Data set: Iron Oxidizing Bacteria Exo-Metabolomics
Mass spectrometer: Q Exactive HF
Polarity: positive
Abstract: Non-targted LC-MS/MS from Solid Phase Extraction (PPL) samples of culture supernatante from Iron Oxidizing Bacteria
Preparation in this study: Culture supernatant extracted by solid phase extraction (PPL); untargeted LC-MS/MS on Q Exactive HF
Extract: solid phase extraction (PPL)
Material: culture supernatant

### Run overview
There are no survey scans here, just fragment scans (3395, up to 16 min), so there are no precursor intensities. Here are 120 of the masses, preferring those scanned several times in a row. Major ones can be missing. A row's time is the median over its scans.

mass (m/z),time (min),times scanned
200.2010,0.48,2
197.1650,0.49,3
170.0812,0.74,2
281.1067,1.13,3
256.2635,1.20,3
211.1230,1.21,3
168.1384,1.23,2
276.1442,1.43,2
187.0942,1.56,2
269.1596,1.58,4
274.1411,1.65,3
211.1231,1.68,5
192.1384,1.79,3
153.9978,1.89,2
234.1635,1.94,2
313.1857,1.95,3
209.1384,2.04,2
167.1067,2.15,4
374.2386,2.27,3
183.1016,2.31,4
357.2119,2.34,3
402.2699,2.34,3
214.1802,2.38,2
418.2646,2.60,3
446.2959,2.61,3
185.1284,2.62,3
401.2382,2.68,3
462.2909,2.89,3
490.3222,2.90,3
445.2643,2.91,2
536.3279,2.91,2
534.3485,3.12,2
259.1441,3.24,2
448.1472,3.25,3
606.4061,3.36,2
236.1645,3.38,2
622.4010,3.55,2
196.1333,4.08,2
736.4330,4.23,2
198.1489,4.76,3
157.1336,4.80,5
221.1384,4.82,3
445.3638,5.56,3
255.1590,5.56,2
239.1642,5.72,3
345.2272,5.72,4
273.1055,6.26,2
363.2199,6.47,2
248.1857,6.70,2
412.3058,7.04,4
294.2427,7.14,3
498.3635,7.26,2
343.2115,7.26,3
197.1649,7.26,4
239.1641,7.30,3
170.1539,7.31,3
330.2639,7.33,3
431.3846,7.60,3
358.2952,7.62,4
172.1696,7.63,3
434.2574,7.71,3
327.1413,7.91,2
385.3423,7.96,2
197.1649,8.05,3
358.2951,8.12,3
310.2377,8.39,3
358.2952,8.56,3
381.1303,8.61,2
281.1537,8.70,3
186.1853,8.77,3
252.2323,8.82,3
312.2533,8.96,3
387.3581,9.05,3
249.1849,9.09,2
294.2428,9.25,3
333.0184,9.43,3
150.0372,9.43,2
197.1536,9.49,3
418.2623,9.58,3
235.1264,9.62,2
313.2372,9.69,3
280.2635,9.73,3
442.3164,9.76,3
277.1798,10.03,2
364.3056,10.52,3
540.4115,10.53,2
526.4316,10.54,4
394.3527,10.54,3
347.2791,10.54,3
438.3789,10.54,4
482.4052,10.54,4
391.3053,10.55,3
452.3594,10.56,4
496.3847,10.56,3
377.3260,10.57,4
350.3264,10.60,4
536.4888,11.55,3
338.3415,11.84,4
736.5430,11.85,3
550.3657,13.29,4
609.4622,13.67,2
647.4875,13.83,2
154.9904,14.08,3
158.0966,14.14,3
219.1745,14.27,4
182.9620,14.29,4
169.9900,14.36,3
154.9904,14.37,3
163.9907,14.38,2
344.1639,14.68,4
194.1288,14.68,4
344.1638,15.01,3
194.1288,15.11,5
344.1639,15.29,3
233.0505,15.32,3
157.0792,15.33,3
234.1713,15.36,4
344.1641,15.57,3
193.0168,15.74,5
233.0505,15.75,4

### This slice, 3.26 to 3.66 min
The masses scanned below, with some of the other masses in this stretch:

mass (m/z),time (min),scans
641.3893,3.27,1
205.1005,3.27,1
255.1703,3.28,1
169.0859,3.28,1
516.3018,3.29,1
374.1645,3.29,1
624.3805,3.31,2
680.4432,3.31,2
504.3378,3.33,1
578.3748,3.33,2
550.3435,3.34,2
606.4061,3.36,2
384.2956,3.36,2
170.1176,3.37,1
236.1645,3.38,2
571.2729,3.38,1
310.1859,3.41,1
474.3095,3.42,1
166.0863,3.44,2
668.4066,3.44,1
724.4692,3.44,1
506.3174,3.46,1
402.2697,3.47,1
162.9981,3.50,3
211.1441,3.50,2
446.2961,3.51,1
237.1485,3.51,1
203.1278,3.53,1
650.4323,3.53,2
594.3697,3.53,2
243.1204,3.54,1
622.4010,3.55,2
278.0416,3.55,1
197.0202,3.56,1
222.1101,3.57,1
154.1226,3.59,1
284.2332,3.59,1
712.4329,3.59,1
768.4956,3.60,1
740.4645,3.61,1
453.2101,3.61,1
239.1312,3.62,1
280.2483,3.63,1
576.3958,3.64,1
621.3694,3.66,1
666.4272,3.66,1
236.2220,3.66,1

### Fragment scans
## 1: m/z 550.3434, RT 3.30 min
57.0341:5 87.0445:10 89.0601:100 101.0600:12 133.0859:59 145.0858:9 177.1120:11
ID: Tentatively OCCOCCOCCOCC(COCCOCCO)(COCCOCCO)COCCOCCO or a related isomer (C23H48O13, [M+NH4]+). Confidence 0.51.
Assigned peaks:
m/z 177.1120 C8H17O4+
m/z 145.0858 C7H13O3+
m/z 133.0859 C6H13O3+
m/z 101.0600 C5H9O2+
m/z 89.0601 C4H9O2+
m/z 87.0445 C4H7O2+
m/z 57.0341 C3H5O+

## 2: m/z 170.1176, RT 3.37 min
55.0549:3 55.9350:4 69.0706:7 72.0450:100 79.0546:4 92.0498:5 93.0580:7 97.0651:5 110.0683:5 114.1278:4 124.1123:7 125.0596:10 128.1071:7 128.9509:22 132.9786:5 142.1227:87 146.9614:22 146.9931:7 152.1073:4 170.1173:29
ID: [M+H-H2O]+ of C9H17NO3; best candidate, uncertain: 7-(dimethylamino)-7-oxoheptanoic acid, CN(C)C(=O)CCCCCC(=O)O. Confidence 0.64.
Assigned peaks:
m/z 170.1173 precursor
m/z 142.1227 C8H16NO+ loss of CO
m/z 128.1071 C7H14NO+ loss of C2H2O
m/z 125.0596 C7H9O2+ loss of C2H7N
m/z 124.1123 C8H14N+ loss of CH2O2
m/z 97.0651 C6H9O+ loss of C3H7NO
m/z 92.0498 C6H6N+
m/z 79.0546 C6H7+ loss of C3H9NO2
m/z 72.0450 C3H6NO+ loss of C6H10O
m/z 69.0706 C5H9+ loss of C4H7NO2
Possible structures for C9H17NO3 [M+H-H2O]+ (probability):
7-(dimethylamino)-7-oxoheptanoic acid, CN(C)C(=O)CCCCCC(=O)O: 0.64
none of these: 0.36

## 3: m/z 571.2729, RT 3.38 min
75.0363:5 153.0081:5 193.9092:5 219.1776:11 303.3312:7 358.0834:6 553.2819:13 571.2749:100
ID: Elutes with scan 1, and together they fit one molecule, C23H48O13, as [M+NH4]+ there and [M+K]+ here. So this ion is probably C23H48KO13+.

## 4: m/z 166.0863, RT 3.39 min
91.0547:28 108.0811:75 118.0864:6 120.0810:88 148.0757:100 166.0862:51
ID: Likely 2-hydroxy-N-methyl-N-phenylacetamide, CN(C(=O)CO)c1ccccc1 (C9H11NO2, [M+H]+). Confidence 0.80. Class: Benzene and substituted derivatives.
Assigned peaks:
m/z 166.0862 precursor
m/z 148.0757 C9H10NO+ loss of H2O
m/z 120.0810 C8H10N+ loss of CH2O2
m/z 108.0811 C7H10N+ (*N(C)c1ccccc1)
m/z 91.0547 C7H7+ loss of C2H5NO2
Possible structures for C9H11NO2 [M+H]+ (probability):
2-hydroxy-N-methyl-N-phenylacetamide, CN(C(=O)CO)c1ccccc1: 0.80
none of these: 0.20

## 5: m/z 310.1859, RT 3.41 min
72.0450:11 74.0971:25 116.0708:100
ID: Tentative formulas, best first: C13H28NO7+, score 0.90. Fragments with one fitting formula: 116.0708 C5H10NO2+, 74.0971 C4H12N+, 72.0450 C3H6NO+.

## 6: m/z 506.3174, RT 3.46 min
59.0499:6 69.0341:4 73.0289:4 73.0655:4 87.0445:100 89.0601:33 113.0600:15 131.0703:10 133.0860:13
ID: Tentative composition C21H48NO12+. Confidence 0.69. Class: Organooxygen compounds.
Assigned peaks:
m/z 133.0860 C6H13O3+
m/z 131.0703 C6H11O3+
m/z 113.0600 C6H9O2+
m/z 89.0601 C4H9O2+
m/z 87.0445 C4H7O2+
m/z 73.0655 C4H9O+
m/z 59.0499 C3H7O+
Possible structures for C21H44O12 [M+NH4]+ (probability):
OCCOCCOCC(COCCOCCO)(COCCOCCO)COCCOCCO: 0.10
COC(O)COCCOCCOCCOCCOCCOCCOCCOCCOCCO: 0.05
none of these: 0.85

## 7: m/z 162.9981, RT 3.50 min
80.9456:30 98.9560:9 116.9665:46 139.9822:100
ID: Reads as inorganic or metal-containing ion. Confidence 0.80.

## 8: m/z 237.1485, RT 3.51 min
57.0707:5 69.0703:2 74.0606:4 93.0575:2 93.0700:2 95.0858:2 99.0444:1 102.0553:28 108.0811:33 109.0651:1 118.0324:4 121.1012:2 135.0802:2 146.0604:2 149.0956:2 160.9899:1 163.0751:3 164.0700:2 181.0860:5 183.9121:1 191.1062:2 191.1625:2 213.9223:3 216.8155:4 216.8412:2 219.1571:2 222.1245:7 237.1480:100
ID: Tentative composition C14H21O3+.

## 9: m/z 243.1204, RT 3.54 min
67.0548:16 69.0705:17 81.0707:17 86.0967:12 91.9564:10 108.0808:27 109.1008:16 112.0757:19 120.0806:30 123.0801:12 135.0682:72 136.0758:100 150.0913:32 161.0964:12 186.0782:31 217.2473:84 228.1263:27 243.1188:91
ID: Fragments with one fitting formula: 150.0913 C9H12NO+, 136.0758 C8H10NO+, 112.0757 C6H10NO+, 108.0808 C7H10N+, 86.0967 C5H12N+, 69.0705 C5H9+, 67.0548 C5H7+.

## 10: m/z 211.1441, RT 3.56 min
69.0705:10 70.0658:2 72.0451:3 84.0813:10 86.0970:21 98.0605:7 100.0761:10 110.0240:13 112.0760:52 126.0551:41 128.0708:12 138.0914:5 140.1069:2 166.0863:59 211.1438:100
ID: Ion C11H19N2O2+, likely [M+H]+ of C11H18N2O2; structure open. Confidence 0.90.
Assigned peaks:
m/z 211.1438 precursor
m/z 166.0863 C9H12NO2+ loss of C2H7N
m/z 138.0914 C8H12NO+ loss of C3H7NO
m/z 128.0708 C6H10NO2+ loss of C5H9N
m/z 126.0551 C6H8NO2+ loss of C5H11N
m/z 112.0760 C6H10NO+ loss of C5H9NO
m/z 110.0240 C5H4NO2+ loss of C6H15N
m/z 100.0761 C5H10NO+ loss of C6H9NO
m/z 98.0605 C5H8NO+ loss of C6H11NO
m/z 86.0970 C5H12N+ loss of C6H7NO2
m/z 84.0813 C5H10N+ loss of C6H9NO2
m/z 72.0451 C3H6NO+ loss of C8H13NO
m/z 69.0705 C5H9+ loss of C6H10N2O2

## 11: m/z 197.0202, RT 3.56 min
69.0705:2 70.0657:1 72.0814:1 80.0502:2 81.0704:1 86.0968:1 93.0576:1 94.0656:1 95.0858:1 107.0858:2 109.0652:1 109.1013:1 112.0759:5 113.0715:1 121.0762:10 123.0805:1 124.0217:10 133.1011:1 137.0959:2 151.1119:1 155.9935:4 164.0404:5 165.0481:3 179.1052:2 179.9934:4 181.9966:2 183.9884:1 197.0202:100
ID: Tentative composition C8H9N2S2+. Confidence 0.81.
Assigned peaks:
m/z 197.0202 precursor
m/z 181.9966 C7H6N2S2+•
m/z 179.9934 C8H6NS2+ loss of NH3
m/z 165.0481 C8H9N2S+ loss of S
m/z 164.0404 C8H8N2S+•
m/z 155.9935 C6H6NS2+ loss of C2H3N
m/z 124.0217 C6H6NS+ loss of C2H3NS
m/z 121.0762 C7H9N2+ loss of CS2
m/z 94.0656 C6H8N+ loss of C2HNS2
m/z 80.0502 C5H6N+ loss of C3H3NS2

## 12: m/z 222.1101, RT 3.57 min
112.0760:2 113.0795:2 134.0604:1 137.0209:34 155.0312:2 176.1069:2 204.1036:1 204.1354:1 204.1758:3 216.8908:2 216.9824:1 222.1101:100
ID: Tentative composition C10H17NNaO3+. Confidence 0.55.
Assigned peaks:
m/z 222.1101 precursor
m/z 137.0209 C5H6NaO3+ loss of C5H11N
m/z 112.0760 C6H10NO+ loss of C4H7NaO2

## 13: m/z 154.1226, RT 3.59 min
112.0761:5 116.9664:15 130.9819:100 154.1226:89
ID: The ion is C9H16NO+. Another ion of the same compound would help confirm this.

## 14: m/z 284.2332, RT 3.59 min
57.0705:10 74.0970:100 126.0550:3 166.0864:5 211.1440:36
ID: Fragments with one fitting formula: 74.0970 C4H12N+, 57.0705 C4H9+.

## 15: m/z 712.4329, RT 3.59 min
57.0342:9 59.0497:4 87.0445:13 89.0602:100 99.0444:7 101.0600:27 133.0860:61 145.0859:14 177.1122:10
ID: Fragments with one fitting formula: 145.0859 C7H13O3+, 133.0860 C6H13O3+, 101.0600 C5H9O2+, 99.0444 C5H7O2+, 89.0602 C4H9O2+, 87.0445 C4H7O2+.

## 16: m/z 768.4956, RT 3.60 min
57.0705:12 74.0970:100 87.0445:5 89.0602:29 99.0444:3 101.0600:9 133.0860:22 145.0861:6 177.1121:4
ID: Fragments with one fitting formula: 145.0861 C7H13O3+, 133.0860 C6H13O3+, 101.0600 C5H9O2+, 89.0602 C4H9O2+, 74.0970 C4H12N+, 57.0705 C4H9+.

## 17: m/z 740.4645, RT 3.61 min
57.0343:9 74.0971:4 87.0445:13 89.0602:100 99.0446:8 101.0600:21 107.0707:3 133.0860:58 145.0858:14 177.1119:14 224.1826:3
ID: [M+NH4]+ of C32H66O17; probably HO-PEG16-OH, OCCOCCOCCOCCOCCOCCOCCOCCOCCOCCOCCOCCOCCOCCOCCOCCO or a near isomer. Confidence 0.88. Class: Organooxygen compounds.
Assigned peaks:
m/z 177.1119 C8H17O4+
m/z 145.0858 C7H13O3+
m/z 133.0860 C6H13O3+
m/z 101.0600 C5H9O2+
m/z 99.0446 C5H7O2+
m/z 89.0602 C4H9O2+
m/z 87.0445 C4H7O2+
m/z 57.0343 C3H5O+
Possible structures for C32H66O17 [M+NH4]+ (probability):
HO-PEG16-OH, OCCOCCOCCOCCOCCOCCOCCOCCOCCOCCOCCOCCOCCOCCOCCOCCO: 0.40
none of these: 0.60

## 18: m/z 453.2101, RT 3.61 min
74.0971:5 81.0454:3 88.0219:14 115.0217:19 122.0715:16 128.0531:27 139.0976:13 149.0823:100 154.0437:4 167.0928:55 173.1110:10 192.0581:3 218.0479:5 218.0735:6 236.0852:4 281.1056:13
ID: Fragments with one fitting formula: 167.0928 C7H11N4O+, 149.0823 C7H9N4+, 122.0715 C6H8N3+, 74.0971 C4H12N+.

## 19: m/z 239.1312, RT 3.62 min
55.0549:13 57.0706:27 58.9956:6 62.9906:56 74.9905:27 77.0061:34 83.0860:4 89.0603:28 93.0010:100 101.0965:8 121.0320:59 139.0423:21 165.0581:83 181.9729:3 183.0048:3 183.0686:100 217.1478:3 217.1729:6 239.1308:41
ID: Ion C10H23O4S+, likely [M+H]+ of C10H22O4S; structure open. Confidence 0.84.
Assigned peaks:
m/z 239.1308 precursor
m/z 183.0686 C6H15O4S+ loss of C4H8
m/z 165.0581 C6H13O3S+ loss of C4H10O
m/z 139.0423 C4H11O3S+ loss of C6H12O
m/z 121.0320 C4H9O2S+ loss of C6H14O2
m/z 101.0965 C6H13O+ loss of C4H10O3S
m/z 93.0010 C2H5O2S+ loss of C8H18O2
m/z 89.0603 C4H9O2+ loss of C6H14O2S
m/z 77.0061 C2H5OS+ loss of C8H18O3
m/z 74.9905 C2H3OS+
m/z 62.9906 CH3OS+ loss of C9H20O3
m/z 58.9956 C2H3S+
m/z 57.0706 C4H9+ loss of C6H14O4S
m/z 55.0549 C4H7+

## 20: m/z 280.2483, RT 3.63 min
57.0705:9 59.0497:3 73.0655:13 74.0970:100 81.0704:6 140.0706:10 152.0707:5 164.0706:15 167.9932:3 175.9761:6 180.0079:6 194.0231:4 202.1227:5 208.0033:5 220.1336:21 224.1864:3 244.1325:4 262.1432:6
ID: Fragments with one fitting formula: 74.0970 C4H12N+, 57.0705 C4H9+.

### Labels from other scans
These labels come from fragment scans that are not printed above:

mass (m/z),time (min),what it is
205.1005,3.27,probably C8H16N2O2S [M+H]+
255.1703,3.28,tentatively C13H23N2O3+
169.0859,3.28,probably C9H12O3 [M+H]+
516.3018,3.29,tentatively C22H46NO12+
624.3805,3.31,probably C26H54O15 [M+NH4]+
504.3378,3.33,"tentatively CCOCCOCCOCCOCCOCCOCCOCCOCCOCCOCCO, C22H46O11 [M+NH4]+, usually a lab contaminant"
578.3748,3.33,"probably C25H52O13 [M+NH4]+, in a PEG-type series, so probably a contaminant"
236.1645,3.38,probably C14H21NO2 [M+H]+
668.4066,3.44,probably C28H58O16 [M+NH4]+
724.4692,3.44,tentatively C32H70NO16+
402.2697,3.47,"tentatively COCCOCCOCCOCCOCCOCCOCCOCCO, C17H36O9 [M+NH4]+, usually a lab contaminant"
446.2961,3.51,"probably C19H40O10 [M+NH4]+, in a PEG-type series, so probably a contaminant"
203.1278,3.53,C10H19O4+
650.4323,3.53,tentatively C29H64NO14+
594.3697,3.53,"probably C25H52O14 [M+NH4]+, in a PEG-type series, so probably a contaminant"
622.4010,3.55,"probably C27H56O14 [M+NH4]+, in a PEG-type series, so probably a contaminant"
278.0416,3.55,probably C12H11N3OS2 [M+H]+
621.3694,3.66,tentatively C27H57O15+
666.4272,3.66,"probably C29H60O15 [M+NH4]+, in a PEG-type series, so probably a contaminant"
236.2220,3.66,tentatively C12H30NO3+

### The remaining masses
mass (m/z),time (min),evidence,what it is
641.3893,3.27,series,"likely an ethoxylated polymer, in a series 44.026 Da apart in neutral mass"
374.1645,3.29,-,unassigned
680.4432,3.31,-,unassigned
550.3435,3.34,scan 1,"tentatively OCCOCCOCCOCC(COCCOCCO)(COCCOCCO)COCCOCCO or an isomer, C23H48O13 [M+NH4]+, usually a lab contaminant"
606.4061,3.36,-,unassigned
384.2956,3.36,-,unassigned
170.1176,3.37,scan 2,"tentatively 7-(dimethylamino)-7-oxoheptanoic acid, C9H17NO3 [M+H-H2O]+"
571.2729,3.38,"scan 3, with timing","probably [M+K]+ of the molecule that gives 550.3435 (tentatively OCCOCCOCCOCC(COCCOCCO)(COCCOCCO)COCCOCCO or an isomer), usually a lab contaminant"
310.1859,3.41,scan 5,unassigned
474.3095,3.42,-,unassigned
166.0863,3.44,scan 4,"likely 2-hydroxy-N-methyl-N-phenylacetamide, C9H11NO2 [M+H]+"
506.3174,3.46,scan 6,tentatively C21H48NO12+
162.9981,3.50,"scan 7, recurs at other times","probably an inorganic or metal-containing ion (perhaps background, or a peak's tail)"
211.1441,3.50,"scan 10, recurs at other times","probably C11H18N2O2 [M+H]+ (perhaps background, or a peak's tail)"
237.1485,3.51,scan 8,tentatively C14H21O3+
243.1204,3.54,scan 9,unassigned
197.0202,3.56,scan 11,tentatively C8H9N2S2+
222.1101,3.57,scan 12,tentatively C10H17NNaO3+
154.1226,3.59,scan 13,probably C9H16NO+
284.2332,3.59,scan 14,unassigned
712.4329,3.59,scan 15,unassigned
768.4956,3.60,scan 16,unassigned
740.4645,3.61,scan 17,"likely HO-PEG16-OH or an isomer, C32H66O17 [M+NH4]+, usually a lab contaminant"
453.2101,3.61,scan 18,unassigned
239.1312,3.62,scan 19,"probably C10H22O4S [M+H]+, in a PEG-type series, so probably a contaminant"
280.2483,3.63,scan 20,unassigned
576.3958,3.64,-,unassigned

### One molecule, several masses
- At 3.34 min, 2 masses probably come from one molecule, tentatively OCCOCCOCCOCC(COCCOCCO)(COCCOCCO)COCCOCCO or an isomer (C23H48O13), usually a lab contaminant: 550.3435 [M+NH4]+ and 571.2729 [M+K]+.